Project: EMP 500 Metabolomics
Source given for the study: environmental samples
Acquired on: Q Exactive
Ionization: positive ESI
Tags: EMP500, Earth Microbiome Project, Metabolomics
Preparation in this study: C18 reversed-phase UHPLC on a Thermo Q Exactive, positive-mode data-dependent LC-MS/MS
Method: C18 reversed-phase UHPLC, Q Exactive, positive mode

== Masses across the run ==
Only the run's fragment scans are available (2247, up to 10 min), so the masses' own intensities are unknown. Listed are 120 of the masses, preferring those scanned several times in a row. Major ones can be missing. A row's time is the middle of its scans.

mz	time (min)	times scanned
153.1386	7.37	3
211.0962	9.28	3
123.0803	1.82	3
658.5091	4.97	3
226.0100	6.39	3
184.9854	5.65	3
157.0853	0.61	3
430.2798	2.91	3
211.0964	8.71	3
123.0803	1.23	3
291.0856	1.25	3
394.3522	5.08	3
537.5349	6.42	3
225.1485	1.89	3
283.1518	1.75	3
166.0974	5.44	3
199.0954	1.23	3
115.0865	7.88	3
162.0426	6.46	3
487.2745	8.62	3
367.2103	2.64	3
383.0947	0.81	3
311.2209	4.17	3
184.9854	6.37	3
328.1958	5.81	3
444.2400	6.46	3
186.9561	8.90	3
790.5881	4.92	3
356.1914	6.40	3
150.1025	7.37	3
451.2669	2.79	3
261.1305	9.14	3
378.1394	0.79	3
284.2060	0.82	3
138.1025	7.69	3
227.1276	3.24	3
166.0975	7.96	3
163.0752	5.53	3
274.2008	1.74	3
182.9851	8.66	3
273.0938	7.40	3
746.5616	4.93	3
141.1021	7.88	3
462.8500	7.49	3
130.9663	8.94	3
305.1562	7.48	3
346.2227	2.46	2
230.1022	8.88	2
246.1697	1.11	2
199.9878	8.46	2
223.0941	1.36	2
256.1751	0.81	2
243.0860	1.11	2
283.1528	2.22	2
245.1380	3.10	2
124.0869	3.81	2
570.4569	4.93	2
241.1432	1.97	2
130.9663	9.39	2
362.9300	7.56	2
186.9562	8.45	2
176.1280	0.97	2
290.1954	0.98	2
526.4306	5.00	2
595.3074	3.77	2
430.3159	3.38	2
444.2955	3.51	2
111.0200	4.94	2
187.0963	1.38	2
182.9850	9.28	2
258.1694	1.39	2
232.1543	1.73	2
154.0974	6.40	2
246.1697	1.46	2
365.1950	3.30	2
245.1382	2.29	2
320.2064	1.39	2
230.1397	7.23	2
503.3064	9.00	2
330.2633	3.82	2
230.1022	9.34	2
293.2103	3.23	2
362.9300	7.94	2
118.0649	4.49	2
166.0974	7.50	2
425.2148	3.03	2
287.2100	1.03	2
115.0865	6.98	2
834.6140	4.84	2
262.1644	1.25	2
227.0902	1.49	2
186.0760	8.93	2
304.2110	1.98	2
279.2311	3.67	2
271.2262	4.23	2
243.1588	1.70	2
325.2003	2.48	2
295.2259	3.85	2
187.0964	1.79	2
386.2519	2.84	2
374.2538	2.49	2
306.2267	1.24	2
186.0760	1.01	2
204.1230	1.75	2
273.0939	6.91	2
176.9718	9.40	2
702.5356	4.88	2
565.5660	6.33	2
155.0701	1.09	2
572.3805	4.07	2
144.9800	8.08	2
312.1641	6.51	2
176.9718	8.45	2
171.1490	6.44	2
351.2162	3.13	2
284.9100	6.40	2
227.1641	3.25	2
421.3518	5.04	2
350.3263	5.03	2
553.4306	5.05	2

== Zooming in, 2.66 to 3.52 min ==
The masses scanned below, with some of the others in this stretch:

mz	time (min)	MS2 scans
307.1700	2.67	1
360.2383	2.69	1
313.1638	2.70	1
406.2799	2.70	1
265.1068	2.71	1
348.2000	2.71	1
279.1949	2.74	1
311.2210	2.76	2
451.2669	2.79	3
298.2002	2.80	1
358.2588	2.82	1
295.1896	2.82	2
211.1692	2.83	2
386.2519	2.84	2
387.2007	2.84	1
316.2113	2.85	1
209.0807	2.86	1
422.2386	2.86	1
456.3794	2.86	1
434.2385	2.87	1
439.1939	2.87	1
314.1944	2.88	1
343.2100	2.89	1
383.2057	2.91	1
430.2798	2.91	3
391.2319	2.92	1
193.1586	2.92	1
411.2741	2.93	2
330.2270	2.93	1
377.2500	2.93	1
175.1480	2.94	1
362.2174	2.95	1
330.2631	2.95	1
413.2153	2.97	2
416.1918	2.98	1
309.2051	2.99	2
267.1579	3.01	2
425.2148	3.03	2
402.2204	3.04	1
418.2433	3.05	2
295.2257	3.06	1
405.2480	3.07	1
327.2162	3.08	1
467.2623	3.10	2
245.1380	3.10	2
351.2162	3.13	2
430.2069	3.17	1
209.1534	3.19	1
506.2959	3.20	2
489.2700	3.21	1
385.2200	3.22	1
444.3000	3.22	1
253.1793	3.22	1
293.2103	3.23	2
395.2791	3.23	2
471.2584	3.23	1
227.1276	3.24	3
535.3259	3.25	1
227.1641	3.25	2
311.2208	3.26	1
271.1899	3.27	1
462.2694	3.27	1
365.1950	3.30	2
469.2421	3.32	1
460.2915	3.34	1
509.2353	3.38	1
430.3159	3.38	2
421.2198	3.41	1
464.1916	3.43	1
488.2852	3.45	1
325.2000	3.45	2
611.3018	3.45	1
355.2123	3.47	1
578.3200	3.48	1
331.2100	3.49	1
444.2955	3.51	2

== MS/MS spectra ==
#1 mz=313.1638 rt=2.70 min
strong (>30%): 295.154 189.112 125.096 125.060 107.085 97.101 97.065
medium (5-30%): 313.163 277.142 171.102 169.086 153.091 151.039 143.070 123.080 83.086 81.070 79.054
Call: The ion is C16H25O6+. Possibly formed in the source.
Annotated peaks: 79.054: C6H7+; 81.070: C6H9+; 83.086: C6H11+; 97.065: C6H9O+; 97.101: C7H13+; 107.085: C8H11+; 123.080: C8H11O+ loss of C8H14O5; 125.060: C7H9O2+ loss of C9H16O4; 125.096: C8H13O+ loss of C8H12O5; 143.070: C7H11O3+ loss of C9H14O3; 151.039: C8H7O3+ loss of C8H18O3; 153.091: C9H13O2+ loss of C7H12O4; 169.086: C9H13O3+ loss of C7H12O3; 171.102: C9H15O3+ loss of C7H10O3; 189.112: C9H17O4+ loss of C7H8O2; 277.142: C16H21O4+ loss of 2 H2O; 295.154: C16H23O5+ loss of H2O; 313.163: C16H25O6+ precursor

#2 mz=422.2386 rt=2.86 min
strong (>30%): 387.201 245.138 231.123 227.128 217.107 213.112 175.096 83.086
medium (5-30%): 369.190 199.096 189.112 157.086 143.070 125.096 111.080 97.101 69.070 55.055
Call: Ion formula probably C19H36NO9+.
Annotated peaks: 55.055: C4H7+; 69.070: C5H9+; 83.086: C6H11+; 97.101: C7H13+; 111.080: C7H11O+; 125.096: C8H13O+; 143.070: C7H11O3+; 157.086: C8H13O3+; 175.096: C8H15O4+; 189.112: C9H17O4+; 199.096: C10H15O4+; 213.112: C11H17O4+; 217.107: C10H17O5+; 227.128: C12H19O4+ loss of C7H17NO5; 231.123: C11H19O5+ loss of C8H17NO4; 245.138: C12H21O5+ loss of C7H15NO4; 369.190: C19H29O7+ loss of 2 H2O + NH3; 387.201: C19H31O8+ loss of H2O + NH3

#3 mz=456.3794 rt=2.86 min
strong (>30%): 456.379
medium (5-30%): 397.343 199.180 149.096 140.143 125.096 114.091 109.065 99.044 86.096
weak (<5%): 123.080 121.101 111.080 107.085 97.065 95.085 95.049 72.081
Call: Tentative formulas, best first: C25H50N3O4+, score 0.61. Top candidate: [M+H]+ of C25H49N3O4. Under C25H50N3O4+: fragment formulas: 397.343 C23H45N2O3+, 199.180 C11H23N2O+, 149.096 C10H13O+, 140.143 C9H18N+, 125.096 C8H13O+, 123.080 C8H11O+, 121.101 C9H13+, 114.091 C6H12NO+, 111.080 C7H11O+, 109.065 C7H9O+, 107.085 C8H11+, 99.044 C5H7O2+, 97.065 C6H9O+, 95.085 C7H11+, 95.049 C6H7O+, 86.096 C5H12N+, 72.081 C4H10N+. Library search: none.

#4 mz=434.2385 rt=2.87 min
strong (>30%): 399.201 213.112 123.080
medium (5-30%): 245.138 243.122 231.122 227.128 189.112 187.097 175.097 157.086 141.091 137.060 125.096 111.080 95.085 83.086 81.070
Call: Ion C20H36NO9+, likely [M+NH4]+ of C20H32O9; structure open.
Annotated peaks: 81.070: C6H9+; 83.086: C6H11+; 95.085: C7H11+; 111.080: C7H11O+; 123.080: C8H11O+; 125.096: C8H13O+; 137.060: C8H9O2+; 141.091: C8H13O2+; 157.086: C8H13O3+; 175.097: C8H15O4+; 187.097: C9H15O4+; 189.112: C9H17O4+; 213.112: C11H17O4+; 227.128: C12H19O4+; 231.122: C11H19O5+; 243.122: C12H19O5+ loss of C8H17NO4; 245.138: C12H21O5+ loss of C8H15NO4; 399.201: C20H31O8+ loss of H2O + NH3

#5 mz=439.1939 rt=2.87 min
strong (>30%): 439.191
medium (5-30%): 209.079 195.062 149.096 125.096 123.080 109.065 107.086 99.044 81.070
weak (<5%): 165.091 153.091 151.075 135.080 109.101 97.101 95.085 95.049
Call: Elutes with scan 4, and the two masses fit one molecule, C20H32O9, as [M+NH4]+ there and [M+Na]+ here. Going by this scan only: Fragments with one fitting formula: 149.096 C10H13O+, 125.096 C8H13O+, 109.101 C8H13+, 109.065 C7H9O+, 107.086 C8H11+, 99.044 C5H7O2+, 97.101 C7H13+, 95.085 C7H11+, 95.049 C6H7O+, 81.070 C6H9+. Tentative formulas, best first: C20H32NaO9+, score 0.26. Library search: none.

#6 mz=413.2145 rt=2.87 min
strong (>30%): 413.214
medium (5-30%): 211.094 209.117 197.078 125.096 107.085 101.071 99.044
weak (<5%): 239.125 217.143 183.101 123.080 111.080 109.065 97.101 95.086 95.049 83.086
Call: Ion C19H34NaO8+, likely [M+Na]+ of C19H34O8; structure open.
Annotated peaks: 83.086: C6H11+; 95.049: C6H7O+; 95.086: C7H11+; 97.101: C7H13+; 99.044: C5H7O2+; 107.085: C8H11+; 109.065: C7H9O+; 111.080: C7H11O+; 123.080: C8H11O+; 125.096: C8H13O+; 183.101: C10H15O3+; 197.078: C8H14NaO4+; 209.117: C12H17O3+; 211.094: C9H16NaO4+; 217.143: C11H21O4+ loss of C8H13NaO4; 239.125: C11H20NaO4+ loss of C8H14O4; 413.214: C19H34NaO8+ precursor

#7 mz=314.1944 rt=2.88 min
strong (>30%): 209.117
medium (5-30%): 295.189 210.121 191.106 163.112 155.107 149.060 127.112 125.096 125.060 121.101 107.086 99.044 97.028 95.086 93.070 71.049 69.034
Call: Ion formula probably C16H28NO5+. Another ion of the same compound would help confirm this.
Annotated peaks: 69.034: C4H5O+; 71.049: C4H7O+; 93.070: C7H9+; 95.086: C7H11+; 97.028: C5H5O2+; 99.044: C5H7O2+; 107.086: C8H11+; 121.101: C9H13+ loss of C7H15NO5; 125.060: C7H9O2+ loss of C9H19NO3; 125.096: C8H13O+ loss of C8H15NO4; 127.112: C8H15O+ loss of C8H13NO4; 149.060: C9H9O2+; 155.107: C9H15O2+ loss of C7H13NO3; 163.112: C11H15O+ loss of C5H13NO4; 209.117: C12H17O3+ loss of C4H11NO2

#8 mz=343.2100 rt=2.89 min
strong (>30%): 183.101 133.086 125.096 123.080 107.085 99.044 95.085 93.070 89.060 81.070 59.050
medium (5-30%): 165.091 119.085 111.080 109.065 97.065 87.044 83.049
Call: Ion formula probably C18H31O6+.
Annotated peaks: 59.050: C3H7O+; 81.070: C6H9+; 83.049: C5H7O+; 87.044: C4H7O2+; 89.060: C4H9O2+; 93.070: C7H9+; 95.085: C7H11+; 97.065: C6H9O+; 99.044: C5H7O2+; 107.085: C8H11+; 109.065: C7H9O+; 111.080: C7H11O+; 119.085: C9H11+; 123.080: C8H11O+; 125.096: C8H13O+; 133.086: C6H13O3+; 165.091: C10H13O2+ loss of C8H18O4; 183.101: C10H15O3+ loss of C8H16O3

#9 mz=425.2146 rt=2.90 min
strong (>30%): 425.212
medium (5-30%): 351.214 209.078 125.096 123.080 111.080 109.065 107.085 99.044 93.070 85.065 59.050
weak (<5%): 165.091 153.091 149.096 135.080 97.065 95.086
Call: Ion formula probably C20H34NaO8+. Another ion of the same compound would help confirm this.
Annotated peaks: 59.050: C3H7O+; 85.065: C5H9O+; 93.070: C7H9+; 95.086: C7H11+; 97.065: C6H9O+; 99.044: C5H7O2+; 107.085: C8H11+; 109.065: C7H9O+; 111.080: C7H11O+; 123.080: C8H11O+; 125.096: C8H13O+; 135.080: C9H11O+; 149.096: C10H13O+; 153.091: C9H13O2+; 165.091: C10H13O2+; 209.078: C9H14NaO4+; 351.214: C18H32NaO5+ loss of C2H2O3; 425.212: C20H34NaO8+ precursor

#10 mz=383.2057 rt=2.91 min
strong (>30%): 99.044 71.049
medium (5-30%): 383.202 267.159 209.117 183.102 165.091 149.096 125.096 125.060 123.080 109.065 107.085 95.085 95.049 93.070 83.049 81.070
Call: Ion formula probably C20H31O7+. Another ion of the same compound would help confirm this.
Annotated peaks: 71.049: C4H7O+; 81.070: C6H9+; 83.049: C5H7O+; 93.070: C7H9+; 95.049: C6H7O+; 95.085: C7H11+; 99.044: C5H7O2+; 107.085: C8H11+; 109.065: C7H9O+; 123.080: C8H11O+; 125.060: C7H9O2+; 125.096: C8H13O+; 149.096: C10H13O+; 165.091: C10H13O2+; 183.102: C10H15O3+; 209.117: C12H17O3+ loss of C8H14O4; 267.159: C15H23O4+ loss of C5H8O3; 383.202: C20H31O7+ precursor

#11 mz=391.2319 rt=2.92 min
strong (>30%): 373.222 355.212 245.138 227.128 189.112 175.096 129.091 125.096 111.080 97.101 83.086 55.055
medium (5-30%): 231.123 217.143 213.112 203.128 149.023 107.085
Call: Elutes with scan 6, and together they fit one molecule, C19H34O8, as [M+Na]+ there and [M+H]+ here. The ion is then C19H35O8+.
Annotated peaks: 55.055: C4H7+; 83.086: C6H11+; 97.101: C7H13+; 107.085: C8H11+; 111.080: C7H11O+; 125.096: C8H13O+; 129.091: C7H13O2+; 149.023: C8H5O3+; 175.096: C8H15O4+; 189.112: C9H17O4+; 203.128: C10H19O4+ loss of C9H16O4; 213.112: C11H17O4+ loss of C8H18O4; 217.143: C11H21O4+ loss of C8H14O4; 227.128: C12H19O4+ loss of C7H16O4; 231.123: C11H19O5+ loss of C8H16O3; 245.138: C12H21O5+ loss of C7H14O3; 355.212: C19H31O6+ loss of 2 H2O; 373.222: C19H33O7+ loss of H2O

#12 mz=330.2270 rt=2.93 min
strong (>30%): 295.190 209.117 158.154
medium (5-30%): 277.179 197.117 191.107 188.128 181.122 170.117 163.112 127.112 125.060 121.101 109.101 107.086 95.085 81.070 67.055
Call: The ion is C17H32NO5+.
Annotated peaks: 67.055: C5H7+; 81.070: C6H9+; 95.085: C7H11+; 107.086: C8H11+; 109.101: C8H13+; 121.101: C9H13+; 125.060: C7H9O2+; 127.112: C8H15O+; 158.154: C9H20NO+ loss of C8H12O4; 163.112: C11H15O+; 170.117: C9H16NO2+ loss of C8H16O3; 181.122: C11H17O2+ loss of C6H15NO3; 188.128: C9H18NO3+ loss of C8H14O2; 197.117: C11H17O3+ loss of C6H15NO2; 277.179: C17H25O3+ loss of 2 H2O + NH3; 295.190: C17H27O4+ loss of H2O + NH3

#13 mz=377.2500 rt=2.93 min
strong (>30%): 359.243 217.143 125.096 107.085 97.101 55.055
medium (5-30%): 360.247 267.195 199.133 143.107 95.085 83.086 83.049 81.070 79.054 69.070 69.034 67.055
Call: Fragments with one fitting formula: 143.107 C8H15O2+, 125.096 C8H13O+, 107.085 C8H11+, 97.101 C7H13+, 95.085 C7H11+, 83.086 C6H11+, 83.049 C5H7O+, 81.070 C6H9+, 79.054 C6H7+, 69.070 C5H9+, 69.034 C4H5O+, 67.055 C5H7+, 55.055 C4H7+. No confident formula. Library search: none.

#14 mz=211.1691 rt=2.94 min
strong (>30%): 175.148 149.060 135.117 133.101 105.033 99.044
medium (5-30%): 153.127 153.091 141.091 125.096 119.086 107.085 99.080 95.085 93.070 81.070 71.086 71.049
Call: Ion C13H23O2+, likely [M+H]+ of C13H22O2; structure open.
Annotated peaks: 71.049: C4H7O+ loss of C9H16O; 71.086: C5H11+ loss of C8H12O2; 81.070: C6H9+ loss of C7H14O2; 93.070: C7H9+ loss of C6H14O2; 95.085: C7H11+ loss of C6H12O2; 99.044: C5H7O2+ loss of C8H16; 99.080: C6H11O+ loss of C7H12O; 107.085: C8H11+ loss of C5H12O2; 125.096: C8H13O+ loss of C5H10O; 133.101: C10H13+; 135.117: C10H15+ loss of C3H8O2; 141.091: C8H13O2+ loss of C5H10; 153.091: C9H13O2+ loss of C4H10; 153.127: C10H17O+ loss of C3H6O; 175.148: C13H19+ loss of 2 H2O

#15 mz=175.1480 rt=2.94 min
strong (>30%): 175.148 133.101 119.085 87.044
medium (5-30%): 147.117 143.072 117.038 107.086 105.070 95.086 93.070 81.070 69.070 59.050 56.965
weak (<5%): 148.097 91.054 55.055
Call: The ion is C13H19+.
Annotated peaks: 55.055: C4H7+ loss of C9H12; 69.070: C5H9+ loss of C8H10; 81.070: C6H9+ loss of C7H10; 91.054: C7H7+ loss of C6H12; 93.070: C7H9+ loss of C6H10; 95.086: C7H11+ loss of C6H8; 105.070: C8H9+ loss of C5H10; 107.086: C8H11+ loss of C5H8; 119.085: C9H11+ loss of C4H8; 133.101: C10H13+ loss of C3H6; 147.117: C11H15+ loss of C2H4; 175.148: C13H19+ precursor

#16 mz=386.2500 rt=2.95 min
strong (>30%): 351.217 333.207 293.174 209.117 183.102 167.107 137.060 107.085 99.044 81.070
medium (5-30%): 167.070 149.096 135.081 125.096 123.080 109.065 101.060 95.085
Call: Fragments with one fitting formula: 149.096 C10H13O+, 135.081 C9H11O+, 125.096 C8H13O+, 109.065 C7H9O+, 107.085 C8H11+, 101.060 C5H9O2+, 99.044 C5H7O2+, 95.085 C7H11+, 81.070 C6H9+. No confident formula. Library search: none.

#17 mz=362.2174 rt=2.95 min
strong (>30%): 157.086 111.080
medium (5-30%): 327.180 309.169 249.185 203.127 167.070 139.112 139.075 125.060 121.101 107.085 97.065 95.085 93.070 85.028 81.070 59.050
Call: Ion C17H32NO7+, likely [M+NH4]+ of C17H28O7; structure open.
Annotated peaks: 59.050: C3H7O+; 81.070: C6H9+; 85.028: C4H5O2+; 93.070: C7H9+; 95.085: C7H11+; 97.065: C6H9O+; 107.085: C8H11+; 111.080: C7H11O+; 121.101: C9H13+; 125.060: C7H9O2+; 139.075: C8H11O2+; 139.112: C9H15O+; 157.086: C8H13O3+; 167.070: C9H11O3+; 203.127: C10H19O4+ loss of C7H13NO3; 249.185: C16H25O2+; 309.169: C17H25O5+ loss of 2 H2O + NH3; 327.180: C17H27O6+ loss of H2O + NH3
Ranked candidates for C17H28O7 [M+NH4]+: Monic acid A, CC(=CC(=O)O)CC1OCC(CC2OC2C(C)C(C)O)C(O)C1O, p=0.28; not listed, p=0.72

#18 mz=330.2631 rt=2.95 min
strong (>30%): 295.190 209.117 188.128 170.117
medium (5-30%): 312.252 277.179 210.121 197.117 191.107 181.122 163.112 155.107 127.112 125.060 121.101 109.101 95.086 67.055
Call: Ion C18H36NO4+, likely [M+H]+ of C18H35NO4; structure open. Some main peaks are unassigned, so the spectrum may be mixed.

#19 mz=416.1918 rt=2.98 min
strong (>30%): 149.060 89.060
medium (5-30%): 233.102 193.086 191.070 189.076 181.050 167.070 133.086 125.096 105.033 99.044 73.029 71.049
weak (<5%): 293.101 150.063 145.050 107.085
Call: Ion C19H30NO9+, likely [M+NH4]+ of C19H26O9; structure open. Likely class: Benzene and substituted derivatives.
Annotated peaks: 71.049: C4H7O+; 73.029: C3H5O2+; 89.060: C4H9O2+; 99.044: C5H7O2+; 105.033: C7H5O+; 125.096: C8H13O+; 133.086: C6H13O3+; 145.050: C6H9O4+; 149.060: C9H9O2+; 167.070: C9H11O3+; 181.050: C9H9O4+; 189.076: C8H13O5+; 191.070: C11H11O3+; 193.086: C11H13O3+; 233.102: C10H17O6+ loss of C9H13NO3
Ranked candidates for C19H26O9 [M+NH4]+: O=C(CCC(=O)OCCOCCOC(=O)c1ccccc1)OCCOCCO (in silico), p=0.11; not listed, p=0.89

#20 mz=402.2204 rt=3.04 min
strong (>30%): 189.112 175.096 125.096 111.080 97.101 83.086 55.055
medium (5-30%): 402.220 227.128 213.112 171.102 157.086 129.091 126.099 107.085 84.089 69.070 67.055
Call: Fragments with one fitting formula: 171.102 C9H15O3+, 157.086 C8H13O3+, 129.091 C7H13O2+, 125.096 C8H13O+, 111.080 C7H11O+, 107.085 C8H11+, 97.101 C7H13+, 83.086 C6H11+, 69.070 C5H9+, 67.055 C5H7+, 55.055 C4H7+. No confident formula. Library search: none.

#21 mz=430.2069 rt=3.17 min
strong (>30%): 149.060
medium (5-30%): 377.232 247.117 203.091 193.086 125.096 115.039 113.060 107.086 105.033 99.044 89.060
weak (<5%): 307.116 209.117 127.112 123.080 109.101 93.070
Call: Ion C20H32NO9+, likely [M+NH4]+ of C20H28O9; structure open. Likely class: Benzene and substituted derivatives.
Annotated peaks: 89.060: C4H9O2+; 93.070: C7H9+; 99.044: C5H7O2+; 105.033: C7H5O+; 107.086: C8H11+; 109.101: C8H13+; 113.060: C6H9O2+; 115.039: C5H7O3+; 123.080: C8H11O+; 125.096: C8H13O+; 127.112: C8H15O+; 149.060: C9H9O2+; 193.086: C11H13O3+; 203.091: C9H15O5+; 247.117: C11H19O6+ loss of C9H13NO3
Ranked candidates for C20H28O9 [M+NH4]+: O=C(CCCC(=O)OCCOCCOC(=O)c1ccccc1)OCCOCCO (in silico), p=0.13; not listed, p=0.87

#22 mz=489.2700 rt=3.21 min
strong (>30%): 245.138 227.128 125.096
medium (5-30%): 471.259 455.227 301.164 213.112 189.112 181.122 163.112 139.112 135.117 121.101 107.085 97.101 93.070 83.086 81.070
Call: The ion is C24H41O10+.
Annotated peaks: 81.070: C6H9+; 83.086: C6H11+; 93.070: C7H9+; 97.101: C7H13+; 107.085: C8H11+; 121.101: C9H13+; 125.096: C8H13O+; 135.117: C10H15+; 139.112: C9H15O+; 163.112: C11H15O+; 181.122: C11H17O2+; 189.112: C9H17O4+; 213.112: C11H17O4+; 227.128: C12H19O4+; 245.138: C12H21O5+; 301.164: C15H25O6+ loss of C9H16O4; 455.227: C23H35O9+; 471.259: C24H39O9+ loss of H2O

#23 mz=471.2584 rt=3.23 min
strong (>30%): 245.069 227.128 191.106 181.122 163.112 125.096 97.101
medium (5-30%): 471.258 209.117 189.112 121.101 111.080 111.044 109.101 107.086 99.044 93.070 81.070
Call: Precursor ion composition C24H39O9+; no structure assigned.
Annotated peaks: 81.070: C6H9+; 93.070: C7H9+; 97.101: C7H13+; 99.044: C5H7O2+; 107.086: C8H11+; 109.101: C8H13+; 111.044: C6H7O2+; 111.080: C7H11O+; 121.101: C9H13+; 125.096: C8H13O+; 163.112: C11H15O+; 181.122: C11H17O2+; 189.112: C9H17O4+; 191.106: C12H15O2+; 209.117: C12H17O3+; 227.128: C12H19O4+; 471.258: C24H39O9+ precursor

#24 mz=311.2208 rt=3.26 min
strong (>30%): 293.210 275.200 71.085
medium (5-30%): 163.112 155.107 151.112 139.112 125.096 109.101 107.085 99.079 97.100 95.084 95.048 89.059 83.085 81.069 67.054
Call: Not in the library, but it fragments like FA 18:2;O offset by +13.9793 = +O -H2. (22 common, 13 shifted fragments) So [M+H]+ of C18H30O4. The link is tentative.
Annotated peaks: 67.054: C5H7+; 71.085: C5H11+; 81.069: C6H9+; 107.085: C8H11+; 109.101: C8H13+; 125.096: C8H13O+ loss of C10H18O3; 151.112: C10H15O+ loss of C8H16O3; 163.112: C11H15O+ loss of C7H16O3; 275.200: C18H27O2+ loss of 2 H2O; 293.210: C18H29O3+ loss of H2O

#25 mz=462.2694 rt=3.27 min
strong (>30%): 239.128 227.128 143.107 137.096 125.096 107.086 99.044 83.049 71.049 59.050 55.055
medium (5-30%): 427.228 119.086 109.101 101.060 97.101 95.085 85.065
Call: Ion C22H40NO9+, likely [M+NH4]+ of C22H36O9; structure open.
Annotated peaks: 55.055: C4H7+; 59.050: C3H7O+; 71.049: C4H7O+; 83.049: C5H7O+; 85.065: C5H9O+; 95.085: C7H11+; 97.101: C7H13+; 99.044: C5H7O2+; 101.060: C5H9O2+; 107.086: C8H11+; 109.101: C8H13+; 119.086: C9H11+; 125.096: C8H13O+; 137.096: C9H13O+; 143.107: C8H15O2+; 227.128: C12H19O4+; 239.128: C13H19O4+

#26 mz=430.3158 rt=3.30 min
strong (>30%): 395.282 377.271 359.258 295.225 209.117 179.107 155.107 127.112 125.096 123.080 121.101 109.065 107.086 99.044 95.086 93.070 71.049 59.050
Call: Ion C23H44NO6+, likely [M+NH4]+ of C23H40O6; structure open.
Annotated peaks: 59.050: C3H7O+; 71.049: C4H7O+; 93.070: C7H9+; 95.086: C7H11+; 99.044: C5H7O2+; 107.086: C8H11+; 109.065: C7H9O+; 121.101: C9H13+; 123.080: C8H11O+; 125.096: C8H13O+; 127.112: C8H15O+; 155.107: C9H15O2+; 179.107: C11H15O2+; 209.117: C12H17O3+; 295.225: C18H31O3+ loss of C5H13NO3; 359.258: C23H35O3+

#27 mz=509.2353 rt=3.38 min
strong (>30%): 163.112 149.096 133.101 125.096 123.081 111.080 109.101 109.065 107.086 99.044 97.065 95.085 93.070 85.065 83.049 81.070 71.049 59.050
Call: Fragments with one fitting formula: 163.112 C11H15O+, 149.096 C10H13O+, 133.101 C10H13+, 125.096 C8H13O+, 123.081 C8H11O+, 111.080 C7H11O+, 109.101 C8H13+, 109.065 C7H9O+, 107.086 C8H11+, 99.044 C5H7O2+, 97.065 C6H9O+, 95.085 C7H11+, 93.070 C7H9+, 85.065 C5H9O+, 83.049 C5H7O+, 81.070 C6H9+, 71.049 C4H7O+, 59.050 C3H7O+. Tentative formulas, best first: C21H37N2O12+, score 0.18. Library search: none.

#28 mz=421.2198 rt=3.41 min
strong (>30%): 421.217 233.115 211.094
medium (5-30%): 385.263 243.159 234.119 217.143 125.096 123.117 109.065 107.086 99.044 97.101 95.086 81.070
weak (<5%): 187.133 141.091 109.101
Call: Ion C21H34NaO7+, likely [M+Na]+ of C21H34O7; structure open.
Annotated peaks: 81.070: C6H9+; 95.086: C7H11+; 97.101: C7H13+; 99.044: C5H7O2+; 107.086: C8H11+; 109.065: C7H9O+; 109.101: C8H13+; 123.117: C9H15+; 125.096: C8H13O+; 141.091: C8H13O2+; 187.133: C10H19O3+; 211.094: C9H16NaO4+; 217.143: C11H21O4+; 233.115: C12H18NaO3+ loss of C9H16O4; 243.159: C13H23O4+ loss of C8H11NaO3; 421.217: C21H34NaO7+ precursor

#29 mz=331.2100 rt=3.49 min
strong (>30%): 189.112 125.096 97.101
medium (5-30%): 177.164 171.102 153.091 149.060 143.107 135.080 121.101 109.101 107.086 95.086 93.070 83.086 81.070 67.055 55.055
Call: Ion C17H31O6+, likely [M+H]+ of C17H30O6; structure open.
Annotated peaks: 55.055: C4H7+; 67.055: C5H7+; 81.070: C6H9+; 83.086: C6H11+; 93.070: C7H9+; 95.086: C7H11+; 97.101: C7H13+; 107.086: C8H11+; 109.101: C8H13+; 121.101: C9H13+; 125.096: C8H13O+; 135.080: C9H11O+; 143.107: C8H15O2+ loss of C9H16O4; 149.060: C9H9O2+; 153.091: C9H13O2+ loss of C8H18O4; 171.102: C9H15O3+ loss of C8H16O3; 177.164: C13H21+ loss of C4H10O6; 189.112: C9H17O4+ loss of C8H14O2
Ranked candidates for C17H30O6 [M+H]+: O=C(O)CCCCCCCOC(=O)CCCCCCCC(=O)O (in silico), p=0.10; not listed, p=0.90

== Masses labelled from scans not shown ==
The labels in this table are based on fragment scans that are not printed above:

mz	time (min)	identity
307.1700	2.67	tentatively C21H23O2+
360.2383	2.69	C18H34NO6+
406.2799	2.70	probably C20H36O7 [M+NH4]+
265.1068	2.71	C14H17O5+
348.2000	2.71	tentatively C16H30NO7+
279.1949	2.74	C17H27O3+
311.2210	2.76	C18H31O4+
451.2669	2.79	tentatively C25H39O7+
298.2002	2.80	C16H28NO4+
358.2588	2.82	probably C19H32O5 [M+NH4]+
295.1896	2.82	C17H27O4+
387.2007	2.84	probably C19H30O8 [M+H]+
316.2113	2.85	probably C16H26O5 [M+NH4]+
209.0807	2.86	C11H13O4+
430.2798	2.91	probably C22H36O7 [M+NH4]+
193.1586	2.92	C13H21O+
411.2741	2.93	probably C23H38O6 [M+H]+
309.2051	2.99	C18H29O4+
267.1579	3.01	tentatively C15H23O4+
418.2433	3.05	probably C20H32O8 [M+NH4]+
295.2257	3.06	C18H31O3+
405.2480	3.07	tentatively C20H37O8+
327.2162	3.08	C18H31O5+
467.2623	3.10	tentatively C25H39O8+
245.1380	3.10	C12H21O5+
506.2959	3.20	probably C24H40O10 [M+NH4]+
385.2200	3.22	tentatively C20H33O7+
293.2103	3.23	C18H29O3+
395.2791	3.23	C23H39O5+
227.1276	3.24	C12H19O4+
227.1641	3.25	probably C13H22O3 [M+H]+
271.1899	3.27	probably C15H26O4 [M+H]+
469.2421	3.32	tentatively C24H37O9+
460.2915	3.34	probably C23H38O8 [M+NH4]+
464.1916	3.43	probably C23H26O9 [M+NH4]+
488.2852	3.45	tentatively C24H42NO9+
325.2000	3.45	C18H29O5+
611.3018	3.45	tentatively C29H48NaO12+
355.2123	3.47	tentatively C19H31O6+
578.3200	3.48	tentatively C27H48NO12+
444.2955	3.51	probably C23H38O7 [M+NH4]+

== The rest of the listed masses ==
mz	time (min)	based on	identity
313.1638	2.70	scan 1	C16H25O6+
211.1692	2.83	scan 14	probably C13H22O2 [M+H]+
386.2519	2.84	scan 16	no label
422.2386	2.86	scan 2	tentatively C19H36NO9+
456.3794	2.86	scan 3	no label
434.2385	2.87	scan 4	probably C20H32O9 [M+NH4]+
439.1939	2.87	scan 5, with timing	probably [M+Na]+ of the molecule that gives 434.2385 (C20H32O9)
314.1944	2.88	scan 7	tentatively C16H28NO5+
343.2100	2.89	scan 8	tentatively C18H31O6+
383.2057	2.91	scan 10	tentatively C20H31O7+
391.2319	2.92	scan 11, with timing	probably [M+H]+ of the molecule that gives 413.2153 (C19H34O8)
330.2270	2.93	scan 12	C17H32NO5+
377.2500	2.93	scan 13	no label
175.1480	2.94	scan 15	C13H19+
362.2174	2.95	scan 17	probably C17H28O7 [M+NH4]+
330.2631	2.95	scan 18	probably C18H35NO4 [M+H]+ (the spectrum may be mixed)
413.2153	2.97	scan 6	probably C19H34O8 [M+Na]+
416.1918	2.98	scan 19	probably C19H26O9 [M+NH4]+
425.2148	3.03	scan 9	tentatively C20H34NaO8+
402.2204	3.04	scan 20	no label
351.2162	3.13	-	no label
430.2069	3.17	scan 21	probably C20H28O9 [M+NH4]+
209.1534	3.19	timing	probably [M+H-H2O]+ of the molecule that gives 227.1641 (C13H22O3)
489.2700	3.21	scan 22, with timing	probably [M+H]+ of the molecule that gives 506.2959 (C24H40O10)
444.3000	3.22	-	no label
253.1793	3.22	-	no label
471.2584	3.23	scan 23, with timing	probably [M+H-H2O]+ of the molecule that gives 506.2959 (C24H40O10)
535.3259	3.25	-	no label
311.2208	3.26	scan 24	probably C18H30O4 [M+H]+
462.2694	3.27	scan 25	probably C22H36O9 [M+NH4]+
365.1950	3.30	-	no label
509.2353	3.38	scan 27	no label
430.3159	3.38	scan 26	probably C23H40O6 [M+NH4]+
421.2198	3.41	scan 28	probably C21H34O7 [M+Na]+
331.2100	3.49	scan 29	probably C17H30O6 [M+H]+

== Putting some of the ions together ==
- At 2.87 min, 2 masses probably come from one molecule, C20H32O9: 434.2385 [M+NH4]+ and 439.1939 [M+Na]+.
- At 2.97 min, 2 masses probably come from one molecule, C19H34O8: 413.2153 [M+Na]+ and 391.2319 [M+H]+.
- At 3.20 min, 3 masses probably come from one molecule, C24H40O10: 506.2959 [M+NH4]+, 489.2700 [M+H]+ and 471.2584 [M+H-H2O]+.
- At 3.25 min, 2 masses probably come from one molecule, C13H22O3: 227.1641 [M+H]+ and 209.1534 [M+H-H2O]+.